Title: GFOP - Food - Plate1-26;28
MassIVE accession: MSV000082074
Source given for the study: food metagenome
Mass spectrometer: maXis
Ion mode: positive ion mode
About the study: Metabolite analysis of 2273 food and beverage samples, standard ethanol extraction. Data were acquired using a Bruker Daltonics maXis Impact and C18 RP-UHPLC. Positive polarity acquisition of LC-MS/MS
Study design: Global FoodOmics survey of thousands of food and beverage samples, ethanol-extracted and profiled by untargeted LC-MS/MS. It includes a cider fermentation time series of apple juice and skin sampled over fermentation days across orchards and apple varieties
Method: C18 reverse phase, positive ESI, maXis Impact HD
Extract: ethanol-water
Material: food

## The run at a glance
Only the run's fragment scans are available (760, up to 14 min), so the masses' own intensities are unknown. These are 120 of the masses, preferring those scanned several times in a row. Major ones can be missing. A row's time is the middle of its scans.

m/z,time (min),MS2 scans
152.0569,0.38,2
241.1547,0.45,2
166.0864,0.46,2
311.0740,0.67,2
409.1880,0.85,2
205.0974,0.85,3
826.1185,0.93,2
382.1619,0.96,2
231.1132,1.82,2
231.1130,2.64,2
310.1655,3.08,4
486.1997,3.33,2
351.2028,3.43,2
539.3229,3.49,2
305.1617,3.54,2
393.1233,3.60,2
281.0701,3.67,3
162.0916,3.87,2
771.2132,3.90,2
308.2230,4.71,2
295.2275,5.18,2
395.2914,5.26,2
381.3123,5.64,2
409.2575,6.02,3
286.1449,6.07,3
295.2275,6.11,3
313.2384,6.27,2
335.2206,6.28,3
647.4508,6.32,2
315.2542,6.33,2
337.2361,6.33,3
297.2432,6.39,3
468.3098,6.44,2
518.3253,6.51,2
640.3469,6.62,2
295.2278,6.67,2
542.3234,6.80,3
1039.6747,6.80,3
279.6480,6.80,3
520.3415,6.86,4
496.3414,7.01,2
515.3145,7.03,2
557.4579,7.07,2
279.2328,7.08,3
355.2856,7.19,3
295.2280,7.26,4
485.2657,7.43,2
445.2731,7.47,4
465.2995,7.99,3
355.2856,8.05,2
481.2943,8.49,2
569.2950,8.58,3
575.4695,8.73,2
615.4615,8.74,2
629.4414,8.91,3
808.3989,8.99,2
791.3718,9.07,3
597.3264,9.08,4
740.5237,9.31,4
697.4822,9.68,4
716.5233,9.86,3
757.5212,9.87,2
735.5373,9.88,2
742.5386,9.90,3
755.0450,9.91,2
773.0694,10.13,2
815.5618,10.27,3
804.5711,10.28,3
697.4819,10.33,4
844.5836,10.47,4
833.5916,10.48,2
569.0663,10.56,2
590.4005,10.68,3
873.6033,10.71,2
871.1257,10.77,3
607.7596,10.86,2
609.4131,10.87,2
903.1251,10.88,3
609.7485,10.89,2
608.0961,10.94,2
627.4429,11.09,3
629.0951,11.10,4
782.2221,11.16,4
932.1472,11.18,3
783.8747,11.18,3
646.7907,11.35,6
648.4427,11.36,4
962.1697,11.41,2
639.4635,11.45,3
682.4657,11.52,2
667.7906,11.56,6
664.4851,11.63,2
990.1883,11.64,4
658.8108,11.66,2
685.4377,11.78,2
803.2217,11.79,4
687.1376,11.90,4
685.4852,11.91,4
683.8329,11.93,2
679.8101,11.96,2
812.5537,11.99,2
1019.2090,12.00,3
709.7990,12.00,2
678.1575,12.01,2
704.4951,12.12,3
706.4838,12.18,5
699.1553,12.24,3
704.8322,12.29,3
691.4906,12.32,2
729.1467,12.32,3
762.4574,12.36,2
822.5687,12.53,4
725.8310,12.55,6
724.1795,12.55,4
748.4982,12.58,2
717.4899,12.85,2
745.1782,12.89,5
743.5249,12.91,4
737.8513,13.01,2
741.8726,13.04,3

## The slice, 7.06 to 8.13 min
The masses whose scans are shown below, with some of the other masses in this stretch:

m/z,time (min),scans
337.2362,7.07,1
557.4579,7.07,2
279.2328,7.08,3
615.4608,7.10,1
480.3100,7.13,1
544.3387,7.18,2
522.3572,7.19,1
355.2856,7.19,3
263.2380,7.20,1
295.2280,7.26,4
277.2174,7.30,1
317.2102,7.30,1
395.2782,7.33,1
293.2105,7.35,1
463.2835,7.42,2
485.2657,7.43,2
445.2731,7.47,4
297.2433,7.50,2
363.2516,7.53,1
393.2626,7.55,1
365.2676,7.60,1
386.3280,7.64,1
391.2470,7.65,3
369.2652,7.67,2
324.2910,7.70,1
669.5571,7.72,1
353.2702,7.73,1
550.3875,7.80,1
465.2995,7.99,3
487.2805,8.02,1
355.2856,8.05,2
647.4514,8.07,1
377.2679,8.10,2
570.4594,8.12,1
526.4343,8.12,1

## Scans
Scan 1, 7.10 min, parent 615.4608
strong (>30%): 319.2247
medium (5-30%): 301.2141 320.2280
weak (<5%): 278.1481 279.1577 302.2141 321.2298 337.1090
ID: Ion formula C36H64NaO6+; adduct and structure open. (p = 0.96).
Peak assignments:
m/z 301.2141 C18H30NaO2+
m/z 319.2247 C18H32NaO3+

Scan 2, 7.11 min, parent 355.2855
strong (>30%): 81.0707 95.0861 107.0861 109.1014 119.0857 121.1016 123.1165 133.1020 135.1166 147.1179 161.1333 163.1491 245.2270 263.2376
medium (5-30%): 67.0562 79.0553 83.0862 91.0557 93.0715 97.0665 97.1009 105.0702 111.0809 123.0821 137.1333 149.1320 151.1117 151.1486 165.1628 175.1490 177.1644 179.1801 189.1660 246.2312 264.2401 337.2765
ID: Ion formula C21H39O4+; adduct and structure open. May be an in-source fragment. (p = 1.00).
Peak assignments:
m/z 79.0553 C6H7+
m/z 81.0707 C6H9+
m/z 83.0862 C6H11+
m/z 95.0861 C7H11+
m/z 97.1009 C7H13+
m/z 105.0702 C8H9+
m/z 107.0861 C8H11+
m/z 109.1014 C8H13+
m/z 111.0809 C7H11O+
m/z 119.0857 C9H11+
m/z 121.1016 C9H13+
m/z 123.1165 C9H15+
m/z 133.1020 C10H13+
m/z 135.1166 C10H15+
m/z 137.1333 C10H17+
m/z 147.1179 C11H15+
m/z 149.1320 C11H17+
m/z 151.1117 C10H15O+
m/z 151.1486 C11H19+
m/z 161.1333 C12H17+
m/z 163.1491 C12H19+ loss of C9H20O4
m/z 175.1490 C13H19+
m/z 177.1644 C13H21+ loss of C8H18O4
m/z 179.1801 C13H23+ loss of C8H16O4
m/z 245.2270 C18H29+
m/z 263.2376 C18H31O+ loss of C3H8O3

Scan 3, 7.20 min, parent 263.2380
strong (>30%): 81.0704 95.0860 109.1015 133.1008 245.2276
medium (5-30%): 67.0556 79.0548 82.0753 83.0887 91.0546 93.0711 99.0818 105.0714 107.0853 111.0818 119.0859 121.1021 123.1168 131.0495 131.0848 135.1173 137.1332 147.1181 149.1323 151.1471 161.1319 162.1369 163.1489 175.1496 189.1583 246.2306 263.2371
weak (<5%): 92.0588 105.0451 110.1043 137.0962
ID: Ion formula C18H31O+; adduct and structure open. (p = 1.00).
Peak assignments:
m/z 79.0548 C6H7+ loss of C12H24O
m/z 81.0704 C6H9+ loss of C12H22O
m/z 91.0546 C7H7+ loss of C11H24O
m/z 93.0711 C7H9+ loss of C11H22O
m/z 95.0860 C7H11+ loss of C11H20O
m/z 107.0853 C8H11+ loss of C10H20O
m/z 109.1015 C8H13+ loss of C10H18O
m/z 119.0859 C9H11+ loss of C9H20O
m/z 121.1021 C9H13+ loss of C9H18O
m/z 123.1168 C9H15+ loss of C9H16O
m/z 133.1008 C10H13+ loss of C8H18O
m/z 135.1173 C10H15+ loss of C8H16O
m/z 137.0962 C9H13O+ loss of C9H18
m/z 137.1332 C10H17+ loss of C8H14O
m/z 147.1181 C11H15+ loss of C7H16O
m/z 149.1323 C11H17+ loss of C7H14O
m/z 163.1489 C12H19+ loss of C6H12O
m/z 175.1496 C13H19+ loss of C5H12O
m/z 245.2276 C18H29+ loss of H2O
m/z 263.2371 precursor

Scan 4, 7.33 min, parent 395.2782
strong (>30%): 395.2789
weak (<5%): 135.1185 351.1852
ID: Tentative composition C23H39O5+. A better scan would help confirm this.

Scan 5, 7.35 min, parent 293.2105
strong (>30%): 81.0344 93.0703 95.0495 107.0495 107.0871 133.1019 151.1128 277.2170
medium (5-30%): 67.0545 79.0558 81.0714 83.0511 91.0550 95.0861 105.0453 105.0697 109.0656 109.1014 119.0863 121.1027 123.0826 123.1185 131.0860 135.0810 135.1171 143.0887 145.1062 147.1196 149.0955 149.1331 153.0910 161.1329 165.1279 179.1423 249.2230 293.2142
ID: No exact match. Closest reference: FA 18:3;O ([M+H]+ 295.2268), shifted by -2.0157 (-H2). (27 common, 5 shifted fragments) So [M+H]+ of C18H28O3. The link is tentative.
Peak assignments:
m/z 67.0545 C5H7+
m/z 81.0344 C5H5O+
m/z 91.0550 C7H7+
m/z 93.0703 C7H9+
m/z 95.0495 C6H7O+ loss of C12H22O2
m/z 95.0861 C7H11+ loss of C11H18O3
m/z 105.0697 C8H9+ loss of C10H20O3
m/z 107.0495 C7H7O+ loss of C11H22O2
m/z 109.0656 C7H9O+ loss of C11H20O2
m/z 109.1014 C8H13+ loss of C10H16O3
m/z 119.0863 C9H11+ loss of C9H18O3
m/z 131.0860 C10H11+ loss of C8H18O3
m/z 133.1019 C10H13+ loss of C8H16O3
m/z 135.0810 C9H11O+ loss of C9H18O2
m/z 135.1171 C10H15+ loss of C8H14O3
m/z 149.1331 C11H17+ loss of C7H12O3
m/z 151.1128 C10H15O+ loss of C8H14O2
m/z 161.1329 C12H17+ loss of C6H12O3
m/z 165.1279 C11H17O+ loss of C7H12O2
m/z 249.2230 C17H29O+ loss of CO2
m/z 293.2142 precursor

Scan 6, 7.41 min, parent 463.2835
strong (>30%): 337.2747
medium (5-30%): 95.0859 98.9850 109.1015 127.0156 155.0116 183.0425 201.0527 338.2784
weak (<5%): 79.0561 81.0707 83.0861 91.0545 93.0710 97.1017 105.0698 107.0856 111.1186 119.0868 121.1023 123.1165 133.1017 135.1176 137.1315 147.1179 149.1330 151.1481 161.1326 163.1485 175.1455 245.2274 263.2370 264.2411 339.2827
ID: Tentatively CCCCCC=CCC=CCCCCCCCC(=O)OCC(O)COP(=O)(O)OCC or a related isomer (C23H43O7P, [M+H]+). (p = 0.53). Class: Glycerophospholipids.
Peak assignments:
m/z 81.0707 C6H9+
m/z 95.0859 C7H11+
m/z 98.9850 H4O4P+
m/z 109.1015 C8H13+
m/z 127.0156 C2H8O4P+
m/z 155.0116 C3H8O5P+
m/z 183.0425 C5H12O5P+
m/z 201.0527 C5H14O6P+
m/z 263.2370 C18H31O+
m/z 337.2747 C21H37O3+ loss of C2H7O4P
Ranked candidates for C23H43O7P [M+H]+:
CCCCCC=CCC=CCCCCCCCC(=O)OCC(O)COP(=O)(O)OCC, p=0.41
CCCCCC=CCC=CCCCCCCCC(=O)OC(CO)COP(=O)(O)OCC (in silico), p=0.05
other, p=0.54

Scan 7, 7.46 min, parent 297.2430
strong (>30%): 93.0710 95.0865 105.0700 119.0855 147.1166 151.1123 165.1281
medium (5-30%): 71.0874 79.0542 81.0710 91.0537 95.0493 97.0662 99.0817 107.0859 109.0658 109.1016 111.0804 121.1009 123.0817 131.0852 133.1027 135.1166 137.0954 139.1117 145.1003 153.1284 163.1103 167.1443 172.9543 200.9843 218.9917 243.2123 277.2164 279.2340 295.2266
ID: Likely formula C18H32O3 ([M+H]+, ion C18H33O3+). (p = 0.70).
Peak assignments:
m/z 79.0542 C6H7+
m/z 81.0710 C6H9+
m/z 91.0537 C7H7+
m/z 93.0710 C7H9+
m/z 95.0493 C6H7O+
m/z 95.0865 C7H11+
m/z 105.0700 C8H9+
m/z 107.0859 C8H11+ loss of C10H22O3
m/z 109.0658 C7H9O+ loss of C11H24O2
m/z 109.1016 C8H13+ loss of C10H20O3
m/z 111.0804 C7H11O+ loss of C11H22O2
m/z 119.0855 C9H11+
m/z 121.1009 C9H13+ loss of C9H20O3
m/z 123.0817 C8H11O+ loss of C10H22O2
m/z 131.0852 C10H11+
m/z 135.1166 C10H15+ loss of C8H18O3
m/z 139.1117 C9H15O+ loss of C9H18O2
m/z 147.1166 C11H15+
m/z 151.1123 C10H15O+ loss of C8H18O2
m/z 153.1284 C10H17O+ loss of C8H16O2
m/z 165.1281 C11H17O+ loss of C7H16O2
m/z 167.1443 C11H19O+ loss of C7H14O2
m/z 243.2123 C18H27+ loss of 3 H2O

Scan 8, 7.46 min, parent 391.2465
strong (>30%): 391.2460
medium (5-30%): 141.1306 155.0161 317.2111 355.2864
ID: Tentative composition C21H36NaO5+. (p = 0.89).
Peak assignments:
m/z 317.2111 C20H29O3+
m/z 391.2460 precursor

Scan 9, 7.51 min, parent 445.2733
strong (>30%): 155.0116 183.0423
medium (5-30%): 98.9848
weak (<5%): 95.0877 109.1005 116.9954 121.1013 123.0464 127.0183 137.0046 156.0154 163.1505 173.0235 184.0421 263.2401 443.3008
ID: Elutes with scan 6, and together they fit one molecule, C23H43O7P, as [M+H]+ there and [M+H-H2O]+ here. That would make the ion C23H42O6P+.
Peak assignments:
m/z 98.9848 H4O4P+
m/z 155.0116 C3H8O5P+
m/z 183.0423 C5H12O5P+

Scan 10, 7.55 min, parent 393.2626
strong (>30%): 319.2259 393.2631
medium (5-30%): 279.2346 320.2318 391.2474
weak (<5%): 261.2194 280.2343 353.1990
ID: Tentative composition C21H38NaO5+. (p = 0.72).
Peak assignments:
m/z 261.2194 C16H30NaO+ loss of C5H8O4
m/z 319.2259 C18H32NaO3+ loss of C3H6O2
m/z 393.2631 precursor

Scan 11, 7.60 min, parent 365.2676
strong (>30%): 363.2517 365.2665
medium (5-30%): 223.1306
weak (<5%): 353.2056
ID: Tentative composition C20H38NaO4+.

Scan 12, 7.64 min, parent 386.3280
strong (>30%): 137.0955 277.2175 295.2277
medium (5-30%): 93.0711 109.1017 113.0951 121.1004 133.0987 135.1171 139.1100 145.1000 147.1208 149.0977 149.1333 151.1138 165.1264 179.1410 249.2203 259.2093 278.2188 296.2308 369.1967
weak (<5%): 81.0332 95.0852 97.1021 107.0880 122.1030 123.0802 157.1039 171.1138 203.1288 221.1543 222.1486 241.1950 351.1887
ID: Tentative composition C22H44NO4+. Some main peaks are unassigned, so the spectrum may be mixed.

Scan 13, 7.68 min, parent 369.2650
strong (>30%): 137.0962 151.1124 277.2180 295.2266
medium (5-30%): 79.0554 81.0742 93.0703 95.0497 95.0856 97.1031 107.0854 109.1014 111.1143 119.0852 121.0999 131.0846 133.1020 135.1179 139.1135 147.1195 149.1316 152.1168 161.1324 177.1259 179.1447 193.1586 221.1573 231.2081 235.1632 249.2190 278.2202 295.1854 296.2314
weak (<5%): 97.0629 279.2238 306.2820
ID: Likely formula C21H36O5 ([M+H]+, ion C21H37O5+). (p = 0.78).
Peak assignments:
m/z 79.0554 C6H7+
m/z 93.0703 C7H9+
m/z 95.0497 C6H7O+
m/z 95.0856 C7H11+
m/z 107.0854 C8H11+
m/z 109.1014 C8H13+
m/z 119.0852 C9H11+
m/z 133.1020 C10H13+
m/z 135.1179 C10H15+
m/z 137.0962 C9H13O+
m/z 151.1124 C10H15O+
m/z 161.1324 C12H17+
m/z 193.1586 C13H21O+ loss of C8H16O4
m/z 277.2180 C18H29O2+ loss of C3H8O3
m/z 295.2266 C18H31O3+ loss of C3H6O2

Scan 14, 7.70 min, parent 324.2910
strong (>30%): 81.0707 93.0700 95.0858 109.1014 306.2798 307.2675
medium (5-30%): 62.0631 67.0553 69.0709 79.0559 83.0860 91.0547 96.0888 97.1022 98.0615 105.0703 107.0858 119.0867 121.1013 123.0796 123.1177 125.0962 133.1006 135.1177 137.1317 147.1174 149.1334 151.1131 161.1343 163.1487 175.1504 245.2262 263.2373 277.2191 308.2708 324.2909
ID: Ion formula C20H38NO2+; adduct and structure open. (p = 1.00).
Peak assignments:
m/z 67.0553 C5H7+
m/z 69.0709 C5H9+
m/z 81.0707 C6H9+
m/z 83.0860 C6H11+
m/z 91.0547 C7H7+
m/z 93.0700 C7H9+
m/z 95.0858 C7H11+
m/z 97.1022 C7H13+
m/z 105.0703 C8H9+
m/z 107.0858 C8H11+
m/z 109.1014 C8H13+
m/z 119.0867 C9H11+
m/z 121.1013 C9H13+
m/z 123.1177 C9H15+
m/z 125.0962 C8H13O+ loss of C12H25NO
m/z 133.1006 C10H13+
m/z 135.1177 C10H15+ loss of C10H23NO2
m/z 147.1174 C11H15+
m/z 149.1334 C11H17+ loss of C9H21NO2
m/z 151.1131 C10H15O+ loss of C10H23NO
m/z 163.1487 C12H19+ loss of C8H19NO2
m/z 245.2262 C18H29+
m/z 263.2373 C18H31O+ loss of C2H7NO
m/z 306.2798 C20H36NO+ loss of H2O
m/z 324.2909 precursor

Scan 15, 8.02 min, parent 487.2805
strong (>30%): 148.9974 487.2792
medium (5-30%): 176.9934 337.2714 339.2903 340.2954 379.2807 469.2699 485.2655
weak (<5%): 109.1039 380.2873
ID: Likely formula C23H45O7P ([M+Na]+, ion C23H45NaO7P+). (p = 0.93). Class: Glycerophospholipids.
Peak assignments:
m/z 148.9974 C2H7NaO4P+
m/z 176.9934 C3H7NaO5P+
m/z 337.2714 C19H38NaO3+ loss of C4H7O4P
m/z 339.2903 C21H39O3+ loss of C2H6NaO4P
m/z 469.2699 C23H43NaO6P+ loss of H2O
m/z 487.2792 precursor
Ranked candidates for C23H45O7P [M+Na]+:
CCCCCCCCC=CCCCCCCCC(=O)OCC(O)COP(=O)(O)OCC, p=0.45
CCCCCCCCC=CCCCCCCCC(=O)OCC(O)COP(=O)(OC)OC, p=0.25
other, p=0.30

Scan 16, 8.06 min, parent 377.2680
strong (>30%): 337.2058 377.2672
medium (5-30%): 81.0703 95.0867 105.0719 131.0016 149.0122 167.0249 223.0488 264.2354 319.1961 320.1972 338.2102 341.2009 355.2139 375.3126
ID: Tentative composition C21H38NaO4+. A better scan would help confirm this. Some main peaks are unassigned, so the spectrum may be mixed.

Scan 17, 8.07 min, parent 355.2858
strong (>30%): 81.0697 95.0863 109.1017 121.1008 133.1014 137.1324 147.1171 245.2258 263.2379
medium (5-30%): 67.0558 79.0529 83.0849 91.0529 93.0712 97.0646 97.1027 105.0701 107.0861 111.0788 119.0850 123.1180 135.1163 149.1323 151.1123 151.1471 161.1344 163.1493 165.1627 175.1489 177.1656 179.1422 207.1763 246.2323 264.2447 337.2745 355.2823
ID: Likely formula C21H38O4 ([M+H]+, ion C21H39O4+). (p = 0.95).
Peak assignments:
m/z 81.0697 C6H9+
m/z 83.0849 C6H11+
m/z 95.0863 C7H11+
m/z 97.0646 C6H9O+
m/z 105.0701 C8H9+
m/z 107.0861 C8H11+
m/z 109.1017 C8H13+
m/z 119.0850 C9H11+
m/z 121.1008 C9H13+
m/z 123.1180 C9H15+
m/z 133.1014 C10H13+
m/z 135.1163 C10H15+
m/z 137.1324 C10H17+
m/z 147.1171 C11H15+
m/z 149.1323 C11H17+
m/z 151.1123 C10H15O+
m/z 163.1493 C12H19+ loss of C9H20O4
m/z 175.1489 C13H19+
m/z 263.2379 C18H31O+ loss of C3H8O3
m/z 337.2745 C21H37O3+ loss of H2O
m/z 355.2823 precursor

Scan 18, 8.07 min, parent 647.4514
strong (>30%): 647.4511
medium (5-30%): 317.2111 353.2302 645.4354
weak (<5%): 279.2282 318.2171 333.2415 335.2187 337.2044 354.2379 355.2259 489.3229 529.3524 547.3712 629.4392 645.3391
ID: Tentative composition C36H64NaO8+. (p = 0.54).
Peak assignments:
m/z 317.2111 C20H29O3+
m/z 333.2415 C19H34NaO3+
m/z 353.2302 C18H34NaO5+
m/z 355.2259 C21H32NaO3+
m/z 529.3524 C30H50NaO6+ loss of C6H14O2
m/z 629.4392 C36H62NaO7+ loss of H2O
m/z 647.4511 precursor

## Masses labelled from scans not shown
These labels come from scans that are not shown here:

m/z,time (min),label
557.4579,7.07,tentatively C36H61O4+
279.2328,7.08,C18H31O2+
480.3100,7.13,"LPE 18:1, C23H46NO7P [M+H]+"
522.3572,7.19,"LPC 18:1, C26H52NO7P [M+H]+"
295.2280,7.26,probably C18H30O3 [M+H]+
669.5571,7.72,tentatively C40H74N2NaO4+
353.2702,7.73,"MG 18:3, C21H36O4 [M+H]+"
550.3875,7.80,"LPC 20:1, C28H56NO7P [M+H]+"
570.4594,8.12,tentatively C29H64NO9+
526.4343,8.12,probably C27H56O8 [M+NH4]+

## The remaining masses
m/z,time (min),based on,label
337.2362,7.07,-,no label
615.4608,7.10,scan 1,C36H64NaO6+
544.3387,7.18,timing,probably [M+Na]+ of the molecule that gives 522.3572 (LPC 18:1)
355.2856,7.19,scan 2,C21H39O4+
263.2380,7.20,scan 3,C18H31O+
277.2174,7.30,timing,probably [M+H-H2O]+ of the molecule that gives 295.2280 (C18H30O3)
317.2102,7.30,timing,probably [M+Na]+ of the molecule that gives 295.2280 (C18H30O3)
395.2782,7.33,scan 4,tentatively C23H39O5+
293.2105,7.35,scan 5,probably C18H28O3 [M+H]+
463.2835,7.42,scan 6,"tentatively CCCCCC=CCC=CCCCCCCCC(=O)OCC(O)COP(=O)(O)OCC or an isomer, C23H43O7P [M+H]+"
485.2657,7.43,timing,probably [M+Na]+ of the molecule that gives 463.2835 (tentatively CCCCCC=CCC=CCCCCCCCC(=O)OCC(O)COP(=O)(O)OCC or an isomer)
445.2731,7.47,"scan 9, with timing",probably [M+H-H2O]+ of the molecule that gives 463.2835 (tentatively CCCCCC=CCC=CCCCCCCCC(=O)OCC(O)COP(=O)(O)OCC or an isomer)
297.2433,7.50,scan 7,probably C18H32O3 [M+H]+
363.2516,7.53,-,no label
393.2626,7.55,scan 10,tentatively C21H38NaO5+
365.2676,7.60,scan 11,tentatively C20H38NaO4+
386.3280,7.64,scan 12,tentatively C22H44NO4+ (the spectrum may be mixed)
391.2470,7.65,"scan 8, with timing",probably [M+Na]+ of the molecule that gives 369.2652 (C21H36O5)
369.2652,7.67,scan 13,probably C21H36O5 [M+H]+
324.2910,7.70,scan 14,C20H38NO2+
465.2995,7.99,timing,probably [M+H]+ of the molecule that gives 487.2805 (C23H45O7P)
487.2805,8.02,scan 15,probably C23H45O7P [M+Na]+
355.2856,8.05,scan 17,probably C21H38O4 [M+H]+
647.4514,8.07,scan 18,tentatively C36H64NaO8+
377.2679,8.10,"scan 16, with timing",probably [M+Na]+ of the molecule that gives 355.2856 (C21H38O4)

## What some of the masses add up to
- At 7.19 min, 2 masses probably come from one molecule, LPC 18:1 (C26H52NO7P): 522.3572 [M+H]+ and 544.3387 [M+Na]+.
- At 7.26 min, 3 masses probably come from one molecule, C18H30O3: 295.2280 [M+H]+, 317.2102 [M+Na]+ and 277.2174 [M+H-H2O]+.
- At 7.42 min, 3 masses probably come from one molecule, tentatively CCCCCC=CCC=CCCCCCCCC(=O)OCC(O)COP(=O)(O)OCC or an isomer (C23H43O7P): 463.2835 [M+H]+, 485.2657 [M+Na]+ and 445.2731 [M+H-H2O]+.
- At 7.67 min, 2 masses probably come from one molecule, C21H36O5: 369.2652 [M+H]+ and 391.2470 [M+Na]+.
- At 8.02 min, 2 masses probably come from one molecule, C23H45O7P: 487.2805 [M+Na]+ and 465.2995 [M+H]+.
- At 8.05 min, 2 masses probably come from one molecule, C21H38O4: 355.2856 [M+H]+ and 377.2679 [M+Na]+.